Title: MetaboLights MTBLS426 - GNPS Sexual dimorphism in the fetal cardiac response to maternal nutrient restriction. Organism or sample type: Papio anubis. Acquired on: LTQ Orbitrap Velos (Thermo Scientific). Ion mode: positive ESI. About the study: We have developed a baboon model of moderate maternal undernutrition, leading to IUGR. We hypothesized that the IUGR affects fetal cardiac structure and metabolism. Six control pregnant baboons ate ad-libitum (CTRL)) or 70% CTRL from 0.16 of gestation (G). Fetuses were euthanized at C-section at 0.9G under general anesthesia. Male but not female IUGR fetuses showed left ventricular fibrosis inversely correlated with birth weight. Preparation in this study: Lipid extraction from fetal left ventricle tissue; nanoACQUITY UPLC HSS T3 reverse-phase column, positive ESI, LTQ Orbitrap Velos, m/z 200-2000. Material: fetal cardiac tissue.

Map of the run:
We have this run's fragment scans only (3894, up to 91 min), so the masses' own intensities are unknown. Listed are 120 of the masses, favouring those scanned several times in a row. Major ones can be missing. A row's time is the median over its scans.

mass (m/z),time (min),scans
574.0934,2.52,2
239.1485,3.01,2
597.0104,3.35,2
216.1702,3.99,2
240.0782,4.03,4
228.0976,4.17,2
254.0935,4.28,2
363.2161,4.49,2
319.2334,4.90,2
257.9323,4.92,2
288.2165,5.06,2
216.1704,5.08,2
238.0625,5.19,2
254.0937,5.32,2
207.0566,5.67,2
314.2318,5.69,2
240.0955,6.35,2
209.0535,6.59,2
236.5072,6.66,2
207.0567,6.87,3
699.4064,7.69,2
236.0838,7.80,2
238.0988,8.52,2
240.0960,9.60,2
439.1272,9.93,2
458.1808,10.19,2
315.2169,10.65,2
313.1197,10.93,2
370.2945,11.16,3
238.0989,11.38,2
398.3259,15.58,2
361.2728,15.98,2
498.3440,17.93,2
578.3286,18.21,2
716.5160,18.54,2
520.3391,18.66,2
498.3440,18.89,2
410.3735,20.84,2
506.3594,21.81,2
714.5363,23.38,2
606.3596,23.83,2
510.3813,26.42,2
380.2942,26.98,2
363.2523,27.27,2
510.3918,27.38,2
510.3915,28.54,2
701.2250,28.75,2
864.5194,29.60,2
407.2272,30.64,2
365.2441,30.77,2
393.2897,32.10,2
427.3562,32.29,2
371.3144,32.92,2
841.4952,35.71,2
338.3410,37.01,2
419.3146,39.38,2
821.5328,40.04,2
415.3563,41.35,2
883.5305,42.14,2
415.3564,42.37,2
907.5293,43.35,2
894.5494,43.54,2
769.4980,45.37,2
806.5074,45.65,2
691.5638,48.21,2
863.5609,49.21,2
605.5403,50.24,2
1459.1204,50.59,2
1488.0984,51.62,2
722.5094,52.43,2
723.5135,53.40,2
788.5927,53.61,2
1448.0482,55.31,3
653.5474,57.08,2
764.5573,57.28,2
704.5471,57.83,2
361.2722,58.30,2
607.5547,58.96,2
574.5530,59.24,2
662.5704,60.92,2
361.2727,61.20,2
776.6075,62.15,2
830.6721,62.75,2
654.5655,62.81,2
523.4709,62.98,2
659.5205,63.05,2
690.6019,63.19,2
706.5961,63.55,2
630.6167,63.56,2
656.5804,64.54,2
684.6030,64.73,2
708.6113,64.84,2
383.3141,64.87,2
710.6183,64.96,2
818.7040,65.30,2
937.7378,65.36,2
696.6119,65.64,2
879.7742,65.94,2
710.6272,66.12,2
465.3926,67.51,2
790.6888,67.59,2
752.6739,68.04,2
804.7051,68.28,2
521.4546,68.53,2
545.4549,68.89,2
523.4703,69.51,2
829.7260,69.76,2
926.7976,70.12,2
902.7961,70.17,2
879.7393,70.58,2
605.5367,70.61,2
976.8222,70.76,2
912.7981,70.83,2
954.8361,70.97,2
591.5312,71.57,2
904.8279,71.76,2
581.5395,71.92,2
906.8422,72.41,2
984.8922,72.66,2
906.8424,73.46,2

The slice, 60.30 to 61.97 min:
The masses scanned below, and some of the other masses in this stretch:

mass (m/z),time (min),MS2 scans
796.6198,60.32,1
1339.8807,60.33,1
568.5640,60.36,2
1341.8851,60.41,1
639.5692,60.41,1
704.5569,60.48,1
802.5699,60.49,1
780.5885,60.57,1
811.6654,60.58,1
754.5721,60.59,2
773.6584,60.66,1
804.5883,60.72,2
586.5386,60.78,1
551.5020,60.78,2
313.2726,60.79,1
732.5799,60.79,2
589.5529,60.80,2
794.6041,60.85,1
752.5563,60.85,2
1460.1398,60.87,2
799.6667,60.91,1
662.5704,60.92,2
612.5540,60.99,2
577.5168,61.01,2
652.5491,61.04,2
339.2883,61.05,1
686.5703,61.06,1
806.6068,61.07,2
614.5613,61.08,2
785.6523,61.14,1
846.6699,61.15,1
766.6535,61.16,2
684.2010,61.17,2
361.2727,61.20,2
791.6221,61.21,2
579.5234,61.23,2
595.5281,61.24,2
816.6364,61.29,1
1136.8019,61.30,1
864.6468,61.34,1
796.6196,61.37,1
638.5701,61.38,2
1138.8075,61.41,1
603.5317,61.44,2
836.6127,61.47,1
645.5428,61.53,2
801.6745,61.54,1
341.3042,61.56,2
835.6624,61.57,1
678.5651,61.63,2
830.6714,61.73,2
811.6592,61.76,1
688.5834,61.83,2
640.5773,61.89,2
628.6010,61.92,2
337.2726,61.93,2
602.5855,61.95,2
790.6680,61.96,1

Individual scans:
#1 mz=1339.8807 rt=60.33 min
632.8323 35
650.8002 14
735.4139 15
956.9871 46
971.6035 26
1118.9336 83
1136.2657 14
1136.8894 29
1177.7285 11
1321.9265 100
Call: Ion formula probably C68H127N2O23+. Another ion of the same compound would help confirm this. Some main peaks are unassigned, so the spectrum may be mixed.

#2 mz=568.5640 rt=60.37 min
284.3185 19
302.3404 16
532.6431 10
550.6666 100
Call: Ion formula probably C36H74NO3+. Some main peaks are unassigned, so the spectrum may be mixed.

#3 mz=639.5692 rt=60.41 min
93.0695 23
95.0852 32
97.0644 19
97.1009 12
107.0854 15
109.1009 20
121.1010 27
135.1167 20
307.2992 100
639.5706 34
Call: Ion formula probably C43H75O3+.
Peak assignments:
639.5706: precursor
307.2992: C21H39O+
135.1167: C10H15+
121.1010: C9H13+
109.1009: C8H13+
107.0854: C8H11+
97.1009: C7H13+
97.0644: C6H9O+
95.0852: C7H11+
93.0695: C7H9+

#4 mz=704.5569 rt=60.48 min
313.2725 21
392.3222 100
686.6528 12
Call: Ion formula probably C39H79NO7P+. This scan alone may not settle the call.

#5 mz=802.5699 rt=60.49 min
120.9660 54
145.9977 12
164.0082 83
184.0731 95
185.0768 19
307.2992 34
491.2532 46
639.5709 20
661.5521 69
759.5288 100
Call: Ion formula probably C45H82NNaO7P+. (p = 0.88).
Peak assignments:
759.5288: C43H77NaO7P+ (loss of C2H5N)
661.5521: C43H74NaO3+
491.2532: C25H41NaO6P+
307.2992: C21H39O+
164.0082: C2H8NNaO4P+
145.9977: C2H6NNaO3P+

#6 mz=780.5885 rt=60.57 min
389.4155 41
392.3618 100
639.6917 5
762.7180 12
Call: Ion formula probably C45H83NO7P+.

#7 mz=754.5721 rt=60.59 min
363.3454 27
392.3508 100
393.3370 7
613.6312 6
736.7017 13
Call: The ion is C43H81NO7P+. This scan alone may not settle the call. (p = 0.98).
Peak assignments:
393.3370: C25H45O3+
392.3508: C25H46NO2+

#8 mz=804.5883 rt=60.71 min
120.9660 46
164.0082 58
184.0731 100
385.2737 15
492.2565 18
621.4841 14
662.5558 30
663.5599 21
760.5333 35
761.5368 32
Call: The ion is C47H83NO7P+. This scan alone may not settle the call. (p = 0.93).
Peak assignments:
761.5368: C44H76NO7P+•
385.2737: C25H37O3+
184.0731: C5H15NO4P+

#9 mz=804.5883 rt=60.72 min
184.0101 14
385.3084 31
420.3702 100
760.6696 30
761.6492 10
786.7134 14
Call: The ion is C47H83NO7P+. This scan alone may not settle the call. (p = 0.98).
Peak assignments:
385.3084: C26H41O2+

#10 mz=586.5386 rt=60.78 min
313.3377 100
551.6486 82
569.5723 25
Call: The ion is C35H72NO5+. This scan alone may not settle the call. Some main peaks are unassigned, so the spectrum may be mixed.

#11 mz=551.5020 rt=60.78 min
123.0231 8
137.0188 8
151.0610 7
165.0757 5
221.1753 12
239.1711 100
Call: The ion is C35H67O4+. This scan alone may not settle the call. Some main peaks are unassigned, so the spectrum may be mixed.

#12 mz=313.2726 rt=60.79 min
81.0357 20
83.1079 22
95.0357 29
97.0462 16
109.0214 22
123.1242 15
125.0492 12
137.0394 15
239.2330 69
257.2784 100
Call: The ion is C19H37O3+. This scan alone may not settle the call. Some main peaks are unassigned, so the spectrum may be mixed.

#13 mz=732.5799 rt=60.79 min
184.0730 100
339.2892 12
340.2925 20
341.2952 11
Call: Ion formula probably C41H81NO7P+. The selected precursor is its M+2 isotope peak. (p = 0.60)

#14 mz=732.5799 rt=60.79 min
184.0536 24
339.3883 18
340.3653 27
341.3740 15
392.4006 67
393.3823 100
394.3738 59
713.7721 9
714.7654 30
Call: Ion formula probably C41H81NO7P+. The selected precursor is its M+2 isotope peak.

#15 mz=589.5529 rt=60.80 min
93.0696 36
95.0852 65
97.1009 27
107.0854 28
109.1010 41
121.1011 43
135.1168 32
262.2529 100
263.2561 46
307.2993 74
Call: Likely formula C39H72O3 ([M+H]+, ion C39H73O3+). (p = 0.94).
Chance of each structure for C39H72O3 [M+H]+:
CCCCCCCCC=CCCCCCCCC(=O)CCCOC(=O)CCCCCCCC=CCCCCCCCC (in silico) (0.10)
CCCCCCCCC=CCCCCCCCC(=O)CC(C)OC(=O)CCCCCCCC=CCCCCCCCC (in silico) (0.03)
other (0.87)
Peak assignments:
307.2993: C21H39O+
135.1168: C10H15+
121.1011: C9H13+
109.1010: C8H13+
107.0854: C8H11+
97.1009: C7H13+
95.0852: C7H11+
93.0696: C7H9+

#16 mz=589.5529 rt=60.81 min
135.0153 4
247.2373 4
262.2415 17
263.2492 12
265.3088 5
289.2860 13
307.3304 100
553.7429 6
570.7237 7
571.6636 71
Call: The ion is C39H73O3+. This scan alone may not settle the call. Some main peaks are unassigned, so the spectrum may be mixed.

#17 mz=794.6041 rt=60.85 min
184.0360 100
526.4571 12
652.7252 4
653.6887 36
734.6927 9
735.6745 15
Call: Tentatively the lipid PC O-38:5 (C46H84NO7P, [M+H]+). (p = 0.61).
Peak assignments:
184.0360: C4H11NO5P+

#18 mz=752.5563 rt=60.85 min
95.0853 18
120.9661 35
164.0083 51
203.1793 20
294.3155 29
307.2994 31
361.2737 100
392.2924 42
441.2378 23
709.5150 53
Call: Tentatively the lipid PE O-38:5 (C43H78NO7P, [M+H]+). (p = 0.53).
Peak assignments:
709.5150: C41H74O7P+ (loss of C2H5N)
441.2378: C23H38O6P+
361.2737: C23H37O3+
307.2994: C21H39O+
294.3155: C20H40N+
203.1793: C15H23+
95.0853: C7H11+

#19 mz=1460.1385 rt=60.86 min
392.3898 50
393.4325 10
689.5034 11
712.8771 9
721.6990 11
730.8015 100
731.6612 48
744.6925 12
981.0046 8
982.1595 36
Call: Ion formula probably C82H161N2O14P2+. Another ion of the same compound would help confirm this. Some main peaks are unassigned, so the spectrum may be mixed.

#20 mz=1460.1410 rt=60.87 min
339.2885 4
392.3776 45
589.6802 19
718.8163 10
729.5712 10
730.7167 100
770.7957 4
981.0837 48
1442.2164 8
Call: Ion formula probably C82H161N2O14P2+. Another ion of the same compound would help confirm this. Some main peaks are unassigned, so the spectrum may be mixed.

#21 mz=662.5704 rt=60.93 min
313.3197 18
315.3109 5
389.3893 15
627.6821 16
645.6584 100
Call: Reads as inorganic or metal-containing ion. (p = 0.80)

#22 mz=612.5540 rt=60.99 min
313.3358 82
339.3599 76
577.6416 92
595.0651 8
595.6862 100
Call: Ion formula probably C37H74NO5+. This scan alone may not settle the call. Some main peaks are unassigned, so the spectrum may be mixed.

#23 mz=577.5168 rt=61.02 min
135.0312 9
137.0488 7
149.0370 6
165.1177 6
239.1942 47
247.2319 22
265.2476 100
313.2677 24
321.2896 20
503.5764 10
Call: The ion is C37H69O4+. This scan alone may not settle the call. Some main peaks are unassigned, so the spectrum may be mixed.

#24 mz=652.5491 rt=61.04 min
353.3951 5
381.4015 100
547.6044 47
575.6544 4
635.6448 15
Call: The ion is C39H74NO6+. This scan alone may not settle the call.

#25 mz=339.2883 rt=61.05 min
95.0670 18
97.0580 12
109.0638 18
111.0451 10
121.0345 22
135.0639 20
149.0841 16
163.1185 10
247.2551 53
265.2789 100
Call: The ion is C21H39O3+. This scan alone may not settle the call. Some main peaks are unassigned, so the spectrum may be mixed.

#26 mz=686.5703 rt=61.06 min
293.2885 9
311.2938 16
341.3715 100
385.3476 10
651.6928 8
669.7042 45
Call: The ion is C43H76NO5+. This scan alone may not settle the call. Some main peaks are unassigned, so the spectrum may be mixed.

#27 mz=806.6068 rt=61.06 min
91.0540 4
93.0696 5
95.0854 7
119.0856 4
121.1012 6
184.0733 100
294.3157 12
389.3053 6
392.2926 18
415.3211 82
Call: Ion formula probably C47H85NO7P+. (p = 0.69).
Peak assignments:
415.3211: C27H43O3+
389.3053: C25H41O3+
294.3157: C20H40N+
184.0733: C5H15NO4P+
121.1012: C9H13+
119.0856: C9H11+
95.0854: C7H11+
93.0696: C7H9+
91.0540: C7H7+

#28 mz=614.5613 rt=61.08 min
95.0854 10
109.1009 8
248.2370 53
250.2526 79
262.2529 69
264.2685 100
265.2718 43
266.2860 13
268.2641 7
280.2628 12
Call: Small ions: 109.1009 C8H13+, 95.0854 C7H11+. Ranked ion formulas (unconfirmed): C37H77NO3P+ 0.11.

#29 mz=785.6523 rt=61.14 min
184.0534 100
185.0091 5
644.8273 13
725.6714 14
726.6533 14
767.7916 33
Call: Ion formula probably C45H90N2O6P+. This scan alone may not settle the call.

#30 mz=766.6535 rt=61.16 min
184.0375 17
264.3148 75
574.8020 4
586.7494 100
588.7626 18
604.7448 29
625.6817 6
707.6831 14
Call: The ion is C46H88NO7+. This scan alone may not settle the call. Some main peaks are unassigned, so the spectrum may be mixed.

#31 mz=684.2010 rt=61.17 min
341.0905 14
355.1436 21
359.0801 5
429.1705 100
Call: Reads as siloxane background ion. This scan alone may not settle the call. (p = 0.93)

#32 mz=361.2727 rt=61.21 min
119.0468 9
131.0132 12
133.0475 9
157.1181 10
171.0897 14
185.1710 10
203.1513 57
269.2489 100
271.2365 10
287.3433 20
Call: Ion formula probably C23H37O3+.

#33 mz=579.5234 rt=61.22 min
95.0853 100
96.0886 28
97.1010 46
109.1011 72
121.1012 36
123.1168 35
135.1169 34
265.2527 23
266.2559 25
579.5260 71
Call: Small ions: 135.1169 C10H15+, 123.1168 C9H15+, 121.1012 C9H13+, 109.1011 C8H13+, 97.1010 C7H13+, 95.0853 C7H11+. Ranked ion formulas (unconfirmed): C39H67N2O+ 0.14.

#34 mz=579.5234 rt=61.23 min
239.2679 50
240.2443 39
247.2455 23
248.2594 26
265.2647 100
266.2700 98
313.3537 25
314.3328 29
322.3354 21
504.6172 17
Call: Not annotated.

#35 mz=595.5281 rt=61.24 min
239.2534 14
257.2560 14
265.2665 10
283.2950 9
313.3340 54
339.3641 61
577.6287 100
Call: The ion is C37H71O5+. This scan alone may not settle the call. Some main peaks are unassigned, so the spectrum may be mixed.

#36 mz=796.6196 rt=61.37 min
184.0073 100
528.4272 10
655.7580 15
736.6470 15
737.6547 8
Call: Tentatively the lipid PC 38:2 (C46H88NO8P, [M+H-H2O]+). (p = 0.60)

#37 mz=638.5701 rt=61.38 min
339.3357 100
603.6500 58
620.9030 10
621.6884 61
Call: The ion is C39H76NO5+. This scan alone may not settle the call. Some main peaks are unassigned, so the spectrum may be mixed.

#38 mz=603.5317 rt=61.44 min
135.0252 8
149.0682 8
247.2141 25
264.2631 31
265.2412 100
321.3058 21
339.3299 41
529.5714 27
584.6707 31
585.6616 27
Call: The ion is C39H71O4+. This scan alone may not settle the call. Some main peaks are unassigned, so the spectrum may be mixed.

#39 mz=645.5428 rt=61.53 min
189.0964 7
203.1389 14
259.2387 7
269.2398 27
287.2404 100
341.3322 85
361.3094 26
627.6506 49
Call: The ion is C41H73O5+. This scan alone may not settle the call. Some main peaks are unassigned, so the spectrum may be mixed.

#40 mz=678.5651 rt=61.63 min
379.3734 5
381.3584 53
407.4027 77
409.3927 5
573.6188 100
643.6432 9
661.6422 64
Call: The ion is C41H76NO6+. This scan alone may not settle the call. Some main peaks are unassigned, so the spectrum may be mixed.

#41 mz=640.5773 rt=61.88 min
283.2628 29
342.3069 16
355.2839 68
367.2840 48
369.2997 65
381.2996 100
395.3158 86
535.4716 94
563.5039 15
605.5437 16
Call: No annotation.

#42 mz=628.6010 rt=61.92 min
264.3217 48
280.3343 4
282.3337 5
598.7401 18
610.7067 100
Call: The ion is C42H78NO2+. This scan alone may not settle the call. Some main peaks are unassigned, so the spectrum may be mixed.

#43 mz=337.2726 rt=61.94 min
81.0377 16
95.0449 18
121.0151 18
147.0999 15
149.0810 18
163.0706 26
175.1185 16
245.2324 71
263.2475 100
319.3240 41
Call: The ion is C21H37O3+. This scan alone may not settle the call. Some main peaks are unassigned, so the spectrum may be mixed.

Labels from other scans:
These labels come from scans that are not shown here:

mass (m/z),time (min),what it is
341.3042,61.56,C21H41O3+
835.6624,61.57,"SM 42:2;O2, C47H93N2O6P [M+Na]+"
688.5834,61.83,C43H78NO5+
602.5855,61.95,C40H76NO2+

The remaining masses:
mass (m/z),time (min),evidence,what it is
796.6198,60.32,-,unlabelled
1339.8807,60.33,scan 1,tentatively C68H127N2O23+ (the spectrum may be mixed)
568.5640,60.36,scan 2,tentatively C36H74NO3+ (the spectrum may be mixed)
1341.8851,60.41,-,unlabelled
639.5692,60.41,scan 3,tentatively C43H75O3+
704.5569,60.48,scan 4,tentatively C39H79NO7P+
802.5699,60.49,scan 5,tentatively C45H82NNaO7P+
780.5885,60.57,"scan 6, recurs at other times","tentatively C45H83NO7P+ (perhaps background, or a peak's tail)"
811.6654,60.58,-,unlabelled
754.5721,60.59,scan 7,probably C43H81NO7P+
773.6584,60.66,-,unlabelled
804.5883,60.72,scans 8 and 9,probably C47H83NO7P+
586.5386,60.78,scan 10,probably C35H72NO5+ (the spectrum may be mixed)
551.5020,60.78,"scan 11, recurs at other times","probably C35H67O4+ (the spectrum may be mixed) (perhaps background, or a peak's tail)"
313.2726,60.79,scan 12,probably C19H37O3+ (the spectrum may be mixed)
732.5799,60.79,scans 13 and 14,perhaps an isotope peak of C41H81NO7P+
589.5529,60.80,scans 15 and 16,probably C39H72O3 [M+H]+
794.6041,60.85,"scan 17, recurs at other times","tentatively PC O-38:5, C46H84NO7P [M+H]+ (perhaps background, or a peak's tail)"
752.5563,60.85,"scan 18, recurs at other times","tentatively PE O-38:5, C43H78NO7P [M+H]+ (perhaps background, or a peak's tail)"
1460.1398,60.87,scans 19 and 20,tentatively C82H161N2O14P2+ (the spectrum may be mixed)
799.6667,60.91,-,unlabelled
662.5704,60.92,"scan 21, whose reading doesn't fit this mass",unlabelled
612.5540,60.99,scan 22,tentatively C37H74NO5+ (the spectrum may be mixed)
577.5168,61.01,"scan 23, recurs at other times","probably C37H69O4+ (the spectrum may be mixed) (perhaps background, or a peak's tail)"
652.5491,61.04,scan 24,probably C39H74NO6+
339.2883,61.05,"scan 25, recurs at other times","probably C21H39O3+ (the spectrum may be mixed) (perhaps background, or a peak's tail)"
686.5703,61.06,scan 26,probably C43H76NO5+ (the spectrum may be mixed)
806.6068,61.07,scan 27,tentatively C47H85NO7P+
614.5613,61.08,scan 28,unlabelled
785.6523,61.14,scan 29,tentatively C45H90N2O6P+
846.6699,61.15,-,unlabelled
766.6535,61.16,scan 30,probably C46H88NO7+ (the spectrum may be mixed)
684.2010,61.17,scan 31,probably a siloxane background ion
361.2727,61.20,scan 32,tentatively C23H37O3+
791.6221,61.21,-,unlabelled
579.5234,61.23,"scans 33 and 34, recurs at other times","unlabelled (perhaps background, or a peak's tail)"
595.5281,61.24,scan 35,probably C37H71O5+ (the spectrum may be mixed)
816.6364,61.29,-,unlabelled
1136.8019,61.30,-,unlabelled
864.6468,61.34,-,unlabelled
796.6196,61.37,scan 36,"tentatively PC 38:2, C46H88NO8P [M+H-H2O]+"
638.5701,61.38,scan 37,probably C39H76NO5+ (the spectrum may be mixed)
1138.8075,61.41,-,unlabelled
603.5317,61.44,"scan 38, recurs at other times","probably C39H71O4+ (the spectrum may be mixed) (perhaps background, or a peak's tail)"
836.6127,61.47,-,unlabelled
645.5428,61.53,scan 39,probably C41H73O5+ (the spectrum may be mixed)
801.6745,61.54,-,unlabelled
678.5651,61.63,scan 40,probably C41H76NO6+ (the spectrum may be mixed)
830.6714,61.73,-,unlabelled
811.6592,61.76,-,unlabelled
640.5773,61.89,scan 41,unlabelled
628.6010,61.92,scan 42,probably C42H78NO2+ (the spectrum may be mixed)
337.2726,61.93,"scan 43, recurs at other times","probably C21H37O3+ (the spectrum may be mixed) (perhaps background, or a peak's tail)"
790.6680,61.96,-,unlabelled